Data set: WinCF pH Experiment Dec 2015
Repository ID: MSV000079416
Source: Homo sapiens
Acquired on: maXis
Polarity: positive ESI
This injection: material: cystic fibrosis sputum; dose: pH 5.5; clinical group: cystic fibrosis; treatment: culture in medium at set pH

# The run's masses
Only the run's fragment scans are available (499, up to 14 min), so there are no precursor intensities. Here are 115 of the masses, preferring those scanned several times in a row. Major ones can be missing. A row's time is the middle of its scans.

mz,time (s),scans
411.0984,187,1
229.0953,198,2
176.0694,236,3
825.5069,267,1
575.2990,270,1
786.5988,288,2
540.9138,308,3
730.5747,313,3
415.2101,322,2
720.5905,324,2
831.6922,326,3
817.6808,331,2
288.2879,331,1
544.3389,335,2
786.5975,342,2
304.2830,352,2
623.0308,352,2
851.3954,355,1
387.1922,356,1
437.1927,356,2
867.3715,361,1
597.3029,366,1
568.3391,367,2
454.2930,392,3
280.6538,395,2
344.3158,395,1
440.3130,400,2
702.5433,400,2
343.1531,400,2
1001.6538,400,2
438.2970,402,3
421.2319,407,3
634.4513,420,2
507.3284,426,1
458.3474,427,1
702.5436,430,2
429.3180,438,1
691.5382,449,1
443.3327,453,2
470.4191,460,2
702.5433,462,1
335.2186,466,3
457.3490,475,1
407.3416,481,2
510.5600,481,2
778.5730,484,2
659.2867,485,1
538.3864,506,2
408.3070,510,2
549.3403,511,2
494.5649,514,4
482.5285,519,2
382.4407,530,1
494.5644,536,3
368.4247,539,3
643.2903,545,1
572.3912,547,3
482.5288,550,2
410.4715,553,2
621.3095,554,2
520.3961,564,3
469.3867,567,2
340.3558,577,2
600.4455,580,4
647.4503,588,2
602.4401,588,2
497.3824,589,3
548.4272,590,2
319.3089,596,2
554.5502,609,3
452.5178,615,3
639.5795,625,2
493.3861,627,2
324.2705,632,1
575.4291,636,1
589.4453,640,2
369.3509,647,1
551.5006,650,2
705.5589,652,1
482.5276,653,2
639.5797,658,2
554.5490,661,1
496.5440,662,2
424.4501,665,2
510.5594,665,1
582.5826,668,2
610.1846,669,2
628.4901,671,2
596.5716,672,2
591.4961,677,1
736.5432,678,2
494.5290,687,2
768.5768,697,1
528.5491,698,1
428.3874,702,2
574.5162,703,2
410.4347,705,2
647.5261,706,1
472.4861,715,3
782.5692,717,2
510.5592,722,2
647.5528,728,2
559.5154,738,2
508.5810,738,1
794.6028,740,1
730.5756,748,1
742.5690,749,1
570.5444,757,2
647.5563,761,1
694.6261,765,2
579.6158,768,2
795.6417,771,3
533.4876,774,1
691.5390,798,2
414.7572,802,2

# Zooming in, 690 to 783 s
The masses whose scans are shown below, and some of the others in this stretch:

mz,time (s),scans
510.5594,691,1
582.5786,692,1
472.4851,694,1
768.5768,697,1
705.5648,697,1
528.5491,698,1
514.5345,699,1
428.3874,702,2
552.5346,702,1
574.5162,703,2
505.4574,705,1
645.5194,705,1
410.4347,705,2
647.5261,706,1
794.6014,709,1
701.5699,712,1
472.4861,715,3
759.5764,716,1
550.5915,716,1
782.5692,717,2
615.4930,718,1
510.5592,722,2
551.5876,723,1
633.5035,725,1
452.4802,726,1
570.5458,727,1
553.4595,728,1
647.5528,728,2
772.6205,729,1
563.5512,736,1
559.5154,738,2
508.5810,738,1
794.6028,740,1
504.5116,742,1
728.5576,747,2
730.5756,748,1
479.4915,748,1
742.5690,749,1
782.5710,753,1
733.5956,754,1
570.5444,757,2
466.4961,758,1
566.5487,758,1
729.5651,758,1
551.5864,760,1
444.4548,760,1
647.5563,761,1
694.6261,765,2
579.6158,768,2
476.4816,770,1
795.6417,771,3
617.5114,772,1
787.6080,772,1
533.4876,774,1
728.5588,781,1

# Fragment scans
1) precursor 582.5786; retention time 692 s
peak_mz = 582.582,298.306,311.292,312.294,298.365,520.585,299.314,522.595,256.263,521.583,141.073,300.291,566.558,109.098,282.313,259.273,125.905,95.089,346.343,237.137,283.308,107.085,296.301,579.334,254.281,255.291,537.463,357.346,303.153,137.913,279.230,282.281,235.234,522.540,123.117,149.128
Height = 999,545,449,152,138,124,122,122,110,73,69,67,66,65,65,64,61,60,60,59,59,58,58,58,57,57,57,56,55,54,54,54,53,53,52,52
Tentative composition C37H76NO3+.

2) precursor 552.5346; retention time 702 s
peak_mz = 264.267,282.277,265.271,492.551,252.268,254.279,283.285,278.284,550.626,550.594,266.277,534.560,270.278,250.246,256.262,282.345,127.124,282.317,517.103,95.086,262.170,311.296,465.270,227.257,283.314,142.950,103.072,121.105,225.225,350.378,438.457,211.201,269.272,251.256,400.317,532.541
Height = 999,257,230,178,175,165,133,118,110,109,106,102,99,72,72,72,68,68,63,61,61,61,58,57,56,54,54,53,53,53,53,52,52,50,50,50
Level 3: Cer 18:1;O2/17:0 | C35H69NO3 | [M+H]+.
Peak formulas, by exact mass:
  252.268 = C17H34N+
  256.262 = C16H34NO+
  264.267 = C18H34N+
  270.278 = C17H36NO+
  278.284 = C19H36N+
  282.277 = C18H36NO+
  350.378 = C24H48N+

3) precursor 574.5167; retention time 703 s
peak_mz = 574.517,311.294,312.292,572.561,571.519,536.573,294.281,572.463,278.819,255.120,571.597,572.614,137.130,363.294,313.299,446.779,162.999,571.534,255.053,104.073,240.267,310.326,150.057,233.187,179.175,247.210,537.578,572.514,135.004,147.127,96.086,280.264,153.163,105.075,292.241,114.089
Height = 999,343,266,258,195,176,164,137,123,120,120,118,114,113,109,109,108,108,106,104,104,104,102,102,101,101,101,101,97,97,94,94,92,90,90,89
Appears at about the same time as scan 2, and together they fit one molecule, C35H69NO3, as [M+H]+ there and [M+Na]+ here. So this ion is probably C35H69NNaO3+.

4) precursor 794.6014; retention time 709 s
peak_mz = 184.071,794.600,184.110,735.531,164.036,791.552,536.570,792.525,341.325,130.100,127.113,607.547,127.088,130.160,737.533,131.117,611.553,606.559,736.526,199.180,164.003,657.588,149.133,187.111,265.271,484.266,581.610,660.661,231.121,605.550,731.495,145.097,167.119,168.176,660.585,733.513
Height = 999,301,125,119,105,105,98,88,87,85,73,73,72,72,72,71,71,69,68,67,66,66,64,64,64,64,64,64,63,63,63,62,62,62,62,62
Probably PC O-38:5, C46H84NO7P, as [M+H]+. (p = 0.74).
Peak formulas, by exact mass:
  149.133 = C11H17+
  187.111 = C13H15O+
  605.550 = C39H73O4+
  607.547 = C42H71O2+
  735.531 = C43H76O7P+ loss of C3H9N
  736.526 = C42H75NO7P+ loss of C4H10
  794.600 = C46H85NO7P+ precursor

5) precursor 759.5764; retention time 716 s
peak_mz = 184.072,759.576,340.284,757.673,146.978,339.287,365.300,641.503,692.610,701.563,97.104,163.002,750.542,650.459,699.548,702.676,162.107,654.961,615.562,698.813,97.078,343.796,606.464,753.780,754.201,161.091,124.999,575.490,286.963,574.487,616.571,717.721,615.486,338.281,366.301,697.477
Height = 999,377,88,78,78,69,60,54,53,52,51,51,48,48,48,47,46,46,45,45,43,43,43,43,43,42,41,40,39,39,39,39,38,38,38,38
Tentatively the lipid SM 40:6;O2 (C45H81N2O6P, [M+H-H2O]+). (p = 0.57).
Peak formulas, by exact mass:
  124.999 = C2H6O4P+
  606.464 = C36H65NO4P+
  699.548 = C44H76O4P+ loss of CH4N2O
  701.563 = C44H78O4P+ loss of CH2N2O
  759.576 = C45H80N2O5P+ precursor

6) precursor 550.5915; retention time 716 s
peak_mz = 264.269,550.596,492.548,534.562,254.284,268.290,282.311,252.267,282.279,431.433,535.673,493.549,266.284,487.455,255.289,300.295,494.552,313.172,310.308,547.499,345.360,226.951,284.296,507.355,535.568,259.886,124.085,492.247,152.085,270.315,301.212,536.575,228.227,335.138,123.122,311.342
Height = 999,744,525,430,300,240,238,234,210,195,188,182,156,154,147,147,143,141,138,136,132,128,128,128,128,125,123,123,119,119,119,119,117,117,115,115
Formula candidates: C37H76NO+ 0.54. The first would be C37H75NO as [M+H]+. Under C37H76NO+: assigned product ions: 536.575 C36H74NO+, 534.562 C36H72NO+, 492.548 C34H70N+, 310.308 C20H40NO+, 282.279 C18H36NO+, 270.315 C18H40N+, 266.284 C18H36N+, 264.269 C18H34N+, 254.284 C17H36N+, 252.267 C17H34N+.

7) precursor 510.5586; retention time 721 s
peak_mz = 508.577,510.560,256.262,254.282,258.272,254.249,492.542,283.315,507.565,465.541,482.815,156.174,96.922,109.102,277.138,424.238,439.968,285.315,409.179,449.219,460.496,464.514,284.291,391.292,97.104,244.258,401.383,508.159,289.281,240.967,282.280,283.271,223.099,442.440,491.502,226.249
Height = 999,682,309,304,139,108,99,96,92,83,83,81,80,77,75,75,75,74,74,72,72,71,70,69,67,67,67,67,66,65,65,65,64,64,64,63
Tentative composition C34H72NO+. This scan alone may not settle the call.

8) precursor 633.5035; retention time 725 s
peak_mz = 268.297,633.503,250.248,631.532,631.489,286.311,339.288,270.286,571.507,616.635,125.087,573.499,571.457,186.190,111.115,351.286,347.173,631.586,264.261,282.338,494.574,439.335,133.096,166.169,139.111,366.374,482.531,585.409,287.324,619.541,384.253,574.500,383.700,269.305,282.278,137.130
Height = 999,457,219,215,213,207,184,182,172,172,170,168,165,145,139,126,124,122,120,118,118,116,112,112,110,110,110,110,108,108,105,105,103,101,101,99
Tentative composition C39H69O6+. This scan alone may not settle the call. Some main peaks are unassigned, so the spectrum may be mixed.

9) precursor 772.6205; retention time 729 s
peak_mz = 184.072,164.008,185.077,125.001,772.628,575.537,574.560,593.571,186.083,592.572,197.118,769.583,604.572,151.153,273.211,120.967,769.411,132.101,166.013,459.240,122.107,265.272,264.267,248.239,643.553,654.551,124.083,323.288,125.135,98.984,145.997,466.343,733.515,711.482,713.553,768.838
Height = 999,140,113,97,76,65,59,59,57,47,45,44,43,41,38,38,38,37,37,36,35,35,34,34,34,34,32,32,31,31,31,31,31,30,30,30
Level 3: PC O-36:2 | C44H86NO7P | [M+H]+.
Peak formulas, by exact mass:
  197.118 = C11H17O3+
  575.537 = C38H71O3+
  772.628 = C44H87NO7P+ precursor

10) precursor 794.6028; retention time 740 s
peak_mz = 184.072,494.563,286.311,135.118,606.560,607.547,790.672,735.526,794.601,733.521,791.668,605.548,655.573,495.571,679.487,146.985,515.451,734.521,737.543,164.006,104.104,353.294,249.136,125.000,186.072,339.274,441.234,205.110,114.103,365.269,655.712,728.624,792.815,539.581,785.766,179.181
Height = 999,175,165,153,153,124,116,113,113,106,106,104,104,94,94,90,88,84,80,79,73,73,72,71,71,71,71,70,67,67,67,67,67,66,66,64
Probably PC O-38:5, C46H84NO7P, as [M+H]+. (p = 0.74).
Peak formulas, by exact mass:
  125.000 = C2H6O4P+
  286.311 = C18H40NO+
  365.269 = C22H37O4+
  494.563 = C34H72N+
  605.548 = C39H73O4+
  607.547 = C42H71O2+
  735.526 = C43H76O7P+ loss of C3H9N
  737.543 = C43H78O7P+ loss of C3H7N
  794.601 = C46H85NO7P+ precursor

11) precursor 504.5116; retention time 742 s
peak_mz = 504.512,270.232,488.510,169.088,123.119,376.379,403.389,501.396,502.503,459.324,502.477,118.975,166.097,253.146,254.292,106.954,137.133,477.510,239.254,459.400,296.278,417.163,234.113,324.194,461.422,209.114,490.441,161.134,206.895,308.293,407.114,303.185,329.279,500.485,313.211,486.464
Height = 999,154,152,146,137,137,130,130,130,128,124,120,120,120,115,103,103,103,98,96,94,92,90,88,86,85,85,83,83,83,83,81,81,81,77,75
Tentative composition C32H67NNaO+. This ion alone may not settle the call.

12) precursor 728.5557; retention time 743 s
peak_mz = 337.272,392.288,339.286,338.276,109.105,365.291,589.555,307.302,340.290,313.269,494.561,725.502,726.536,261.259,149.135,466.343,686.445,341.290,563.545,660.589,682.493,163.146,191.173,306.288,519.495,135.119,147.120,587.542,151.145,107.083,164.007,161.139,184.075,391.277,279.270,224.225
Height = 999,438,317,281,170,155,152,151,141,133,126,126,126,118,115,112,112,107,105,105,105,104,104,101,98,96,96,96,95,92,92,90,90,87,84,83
Ion formula C41H79NO7P+; adduct and structure open. (p = 0.99). Class: Glycerophospholipids.
Peak formulas, by exact mass:
  337.272 = C21H37O3+
  339.286 = C21H39O3+
  392.288 = C20H43NO4P+
  466.343 = C27H49NO3P+
  494.561 = C34H72N+
  589.555 = C39H73O3+
  682.493 = C39H71O7P+•

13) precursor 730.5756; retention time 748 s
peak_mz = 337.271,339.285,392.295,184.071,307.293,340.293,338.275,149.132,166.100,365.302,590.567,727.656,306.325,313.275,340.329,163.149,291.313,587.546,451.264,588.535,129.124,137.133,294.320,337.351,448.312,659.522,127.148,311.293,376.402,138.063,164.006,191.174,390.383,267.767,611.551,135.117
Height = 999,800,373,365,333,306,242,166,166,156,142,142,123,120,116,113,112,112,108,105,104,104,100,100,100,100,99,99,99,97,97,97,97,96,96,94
Tentative composition C41H81NO7P+. This scan alone may not settle the call.

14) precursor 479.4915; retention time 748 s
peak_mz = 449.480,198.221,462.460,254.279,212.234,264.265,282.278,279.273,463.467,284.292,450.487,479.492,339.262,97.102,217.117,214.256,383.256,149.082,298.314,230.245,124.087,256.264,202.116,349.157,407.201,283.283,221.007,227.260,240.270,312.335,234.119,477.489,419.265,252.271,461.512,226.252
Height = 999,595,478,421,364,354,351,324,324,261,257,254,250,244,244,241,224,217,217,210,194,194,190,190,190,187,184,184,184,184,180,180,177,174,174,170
Mass differences fit CH2O to 449.480. Low-mass fragments fit 97.102 C7H13+.

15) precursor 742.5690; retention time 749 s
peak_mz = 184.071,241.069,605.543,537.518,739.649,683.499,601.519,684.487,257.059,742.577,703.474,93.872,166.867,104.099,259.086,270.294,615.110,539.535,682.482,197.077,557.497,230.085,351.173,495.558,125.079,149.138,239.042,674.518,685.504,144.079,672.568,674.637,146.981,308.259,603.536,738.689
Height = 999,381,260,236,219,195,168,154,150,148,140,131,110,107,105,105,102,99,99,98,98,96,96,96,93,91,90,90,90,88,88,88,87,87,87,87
Tentative composition C42H81NO7P+. (p = 0.74).
Peak formulas, by exact mass:
  308.259 = C19H34NO2+
  539.535 = C35H71O3+
  601.519 = C39H69O4+
  603.536 = C39H71O4+
  672.568 = C39H79NO5P+ loss of C3H2O2
  683.499 = C39H72O7P+ loss of C3H9N
  742.577 = C42H81NO7P+ precursor

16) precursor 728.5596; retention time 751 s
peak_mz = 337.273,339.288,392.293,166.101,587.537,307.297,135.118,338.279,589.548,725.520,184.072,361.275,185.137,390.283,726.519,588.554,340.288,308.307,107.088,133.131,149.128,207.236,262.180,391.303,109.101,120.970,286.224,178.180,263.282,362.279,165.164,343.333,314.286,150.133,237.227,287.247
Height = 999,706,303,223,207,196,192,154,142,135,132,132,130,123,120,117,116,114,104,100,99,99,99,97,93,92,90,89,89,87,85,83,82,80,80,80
Tentative composition C41H79NO7P+. (p = 0.57). Class: Glycerophospholipids.
Peak formulas, by exact mass:
  109.101 = C8H13+
  165.164 = C12H21+
  262.180 = C16H24NO2+
  307.297 = C21H39O+
  337.273 = C21H37O3+
  339.288 = C21H39O3+
  343.333 = C25H43+
  361.275 = C26H35N+•
  362.279 = C19H41NO3P+
  587.537 = C39H71O3+

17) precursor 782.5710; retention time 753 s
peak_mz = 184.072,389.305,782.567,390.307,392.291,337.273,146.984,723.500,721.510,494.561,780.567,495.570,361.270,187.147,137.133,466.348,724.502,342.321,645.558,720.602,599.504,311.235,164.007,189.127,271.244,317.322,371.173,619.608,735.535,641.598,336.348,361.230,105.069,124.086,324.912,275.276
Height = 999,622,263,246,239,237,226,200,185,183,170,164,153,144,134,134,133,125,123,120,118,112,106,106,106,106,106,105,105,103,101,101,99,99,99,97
Tentatively the lipid PC 36:4 (C44H80NO8P, [M+H]+). This scan alone may not settle the call. (p = 0.64).
Peak formulas, by exact mass:
  105.069 = C8H9+
  146.984 = C4H4O4P+
  187.147 = C14H19+
  189.127 = C13H17O+
  337.273 = C21H37O3+
  361.270 = C23H37O3+
  371.173 = C22H28O3P+
  389.305 = C25H41O3+
  494.561 = C34H72N+
  645.558 = C38H78O5P+
  721.510 = C42H74O7P+ loss of C2H7NO
  724.502 = C41H73O8P+•
  782.567 = C44H81NO8P+ precursor

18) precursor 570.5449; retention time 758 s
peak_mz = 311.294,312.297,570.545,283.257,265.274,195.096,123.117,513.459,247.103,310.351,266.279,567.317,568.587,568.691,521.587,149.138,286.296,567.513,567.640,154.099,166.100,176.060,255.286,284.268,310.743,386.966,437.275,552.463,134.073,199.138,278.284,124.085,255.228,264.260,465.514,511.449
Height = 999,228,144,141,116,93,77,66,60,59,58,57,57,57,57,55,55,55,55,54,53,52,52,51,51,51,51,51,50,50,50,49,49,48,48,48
Tentative composition C35H72NO4+. This scan alone may not settle the call. (p = 0.66).
Peak formulas, by exact mass:
  123.117 = C9H15+
  278.284 = C19H36N+
  311.294 = C20H39O2+
  570.545 = C35H72NO4+ precursor

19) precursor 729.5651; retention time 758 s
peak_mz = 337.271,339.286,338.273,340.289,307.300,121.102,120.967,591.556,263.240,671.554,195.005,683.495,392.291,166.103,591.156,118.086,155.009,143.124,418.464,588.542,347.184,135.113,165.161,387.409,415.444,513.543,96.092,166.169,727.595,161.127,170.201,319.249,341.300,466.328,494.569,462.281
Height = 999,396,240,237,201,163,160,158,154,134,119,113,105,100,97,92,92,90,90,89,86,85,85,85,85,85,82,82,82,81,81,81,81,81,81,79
Low-mass fragments fit 118.086 C5H12NO2+.

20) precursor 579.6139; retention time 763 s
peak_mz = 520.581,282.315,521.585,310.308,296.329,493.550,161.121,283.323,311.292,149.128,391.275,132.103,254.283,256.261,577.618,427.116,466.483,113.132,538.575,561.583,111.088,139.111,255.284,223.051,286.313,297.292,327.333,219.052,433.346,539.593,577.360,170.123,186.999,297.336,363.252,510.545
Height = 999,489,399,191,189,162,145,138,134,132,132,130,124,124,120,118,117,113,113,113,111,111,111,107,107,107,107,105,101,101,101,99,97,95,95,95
Low-mass fragments fit 132.103 C6H14NO2+, 113.132 C8H17+. Formula candidates: C38H79N2O+ 0.22.

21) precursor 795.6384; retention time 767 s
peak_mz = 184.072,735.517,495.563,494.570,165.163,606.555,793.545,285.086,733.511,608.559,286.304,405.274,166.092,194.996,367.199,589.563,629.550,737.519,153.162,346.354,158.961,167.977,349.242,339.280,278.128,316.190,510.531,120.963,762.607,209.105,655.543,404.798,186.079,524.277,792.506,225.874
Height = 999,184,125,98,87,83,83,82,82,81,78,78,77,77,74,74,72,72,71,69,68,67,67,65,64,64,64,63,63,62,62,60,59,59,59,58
Low-mass fragments fit 165.163 C12H21+, 153.162 C11H21+.

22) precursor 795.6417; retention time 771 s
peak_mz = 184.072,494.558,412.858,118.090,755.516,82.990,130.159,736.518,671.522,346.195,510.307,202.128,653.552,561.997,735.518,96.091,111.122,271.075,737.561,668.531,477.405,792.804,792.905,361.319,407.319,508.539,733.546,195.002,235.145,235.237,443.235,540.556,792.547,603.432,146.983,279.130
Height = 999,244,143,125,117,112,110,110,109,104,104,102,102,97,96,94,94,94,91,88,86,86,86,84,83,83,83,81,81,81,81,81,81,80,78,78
Low-mass fragments fit 130.159 C8H20N+.

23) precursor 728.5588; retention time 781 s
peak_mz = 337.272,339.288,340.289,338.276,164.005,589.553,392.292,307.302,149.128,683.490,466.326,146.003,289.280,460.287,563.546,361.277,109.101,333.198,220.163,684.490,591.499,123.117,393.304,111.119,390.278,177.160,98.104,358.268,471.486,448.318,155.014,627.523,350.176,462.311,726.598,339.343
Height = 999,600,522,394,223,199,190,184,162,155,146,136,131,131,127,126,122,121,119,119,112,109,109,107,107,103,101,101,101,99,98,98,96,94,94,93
Tentatively the lipid PA O-38:4 (C41H75O7P, [M+NH4]+). (p = 0.54).
Peak formulas, by exact mass:
  109.101 = C8H13+
  123.117 = C9H15+
  337.272 = C21H37O3+
  339.288 = C21H39O3+
  361.277 = C26H35N+•
  390.278 = C27H36NO+
  393.304 = C27H39NO+•
  448.318 = C23H47NO5P+
  466.326 = C23H49NO6P+
  589.553 = C39H73O3+
  684.490 = C38H71NO7P+ loss of C3H8

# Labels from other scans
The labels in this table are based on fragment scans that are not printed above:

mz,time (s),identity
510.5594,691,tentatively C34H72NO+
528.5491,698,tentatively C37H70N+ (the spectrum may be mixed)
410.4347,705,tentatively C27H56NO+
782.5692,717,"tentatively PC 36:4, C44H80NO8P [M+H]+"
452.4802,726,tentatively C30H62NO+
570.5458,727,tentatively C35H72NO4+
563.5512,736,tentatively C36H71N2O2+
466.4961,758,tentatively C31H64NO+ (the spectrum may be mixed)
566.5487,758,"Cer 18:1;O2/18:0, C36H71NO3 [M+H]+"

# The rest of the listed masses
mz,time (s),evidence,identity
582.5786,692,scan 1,tentatively C37H76NO3+
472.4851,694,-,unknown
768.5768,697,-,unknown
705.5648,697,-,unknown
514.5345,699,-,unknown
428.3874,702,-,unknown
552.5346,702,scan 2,"Cer 18:1;O2/17:0, C35H69NO3 [M+H]+"
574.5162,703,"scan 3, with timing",probably [M+Na]+ of the molecule that gives 552.5346 (Cer 18:1;O2/17:0)
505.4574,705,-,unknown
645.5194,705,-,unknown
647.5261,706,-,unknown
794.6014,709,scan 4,"likely PC O-38:5, C46H84NO7P [M+H]+"
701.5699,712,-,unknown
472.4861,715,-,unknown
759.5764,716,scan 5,"tentatively SM 40:6;O2, C45H81N2O6P [M+H-H2O]+"
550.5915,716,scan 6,unknown
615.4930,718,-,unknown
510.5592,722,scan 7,tentatively C34H72NO+
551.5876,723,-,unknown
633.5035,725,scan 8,tentatively C39H69O6+ (the spectrum may be mixed)
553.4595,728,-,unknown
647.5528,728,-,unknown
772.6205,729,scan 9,"PC O-36:2, C44H86NO7P [M+H]+"
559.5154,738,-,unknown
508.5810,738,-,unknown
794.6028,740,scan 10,"likely PC O-38:5, C46H84NO7P [M+H]+"
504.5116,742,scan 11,tentatively C32H67NNaO+
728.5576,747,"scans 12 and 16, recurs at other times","C41H79NO7P+ (perhaps background, or a peak's tail)"
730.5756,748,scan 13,tentatively C41H81NO7P+
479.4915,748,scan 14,unknown
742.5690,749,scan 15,tentatively C42H81NO7P+
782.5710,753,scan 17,"tentatively PC 36:4, C44H80NO8P [M+H]+"
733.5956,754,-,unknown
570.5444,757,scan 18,tentatively C35H72NO4+
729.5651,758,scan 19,unknown
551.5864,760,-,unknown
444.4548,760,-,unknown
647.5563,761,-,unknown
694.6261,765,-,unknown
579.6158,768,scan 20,unknown
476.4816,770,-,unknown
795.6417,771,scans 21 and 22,unknown
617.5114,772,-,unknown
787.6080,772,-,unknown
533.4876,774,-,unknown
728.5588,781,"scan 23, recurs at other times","tentatively PA O-38:4, C41H75O7P [M+NH4]+ (perhaps background, or a peak's tail)"

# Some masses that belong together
- At 702 s, 2 masses probably come from one molecule, Cer 18:1;O2/17:0 (C35H69NO3): 552.5346 [M+H]+ and 574.5162 [M+Na]+.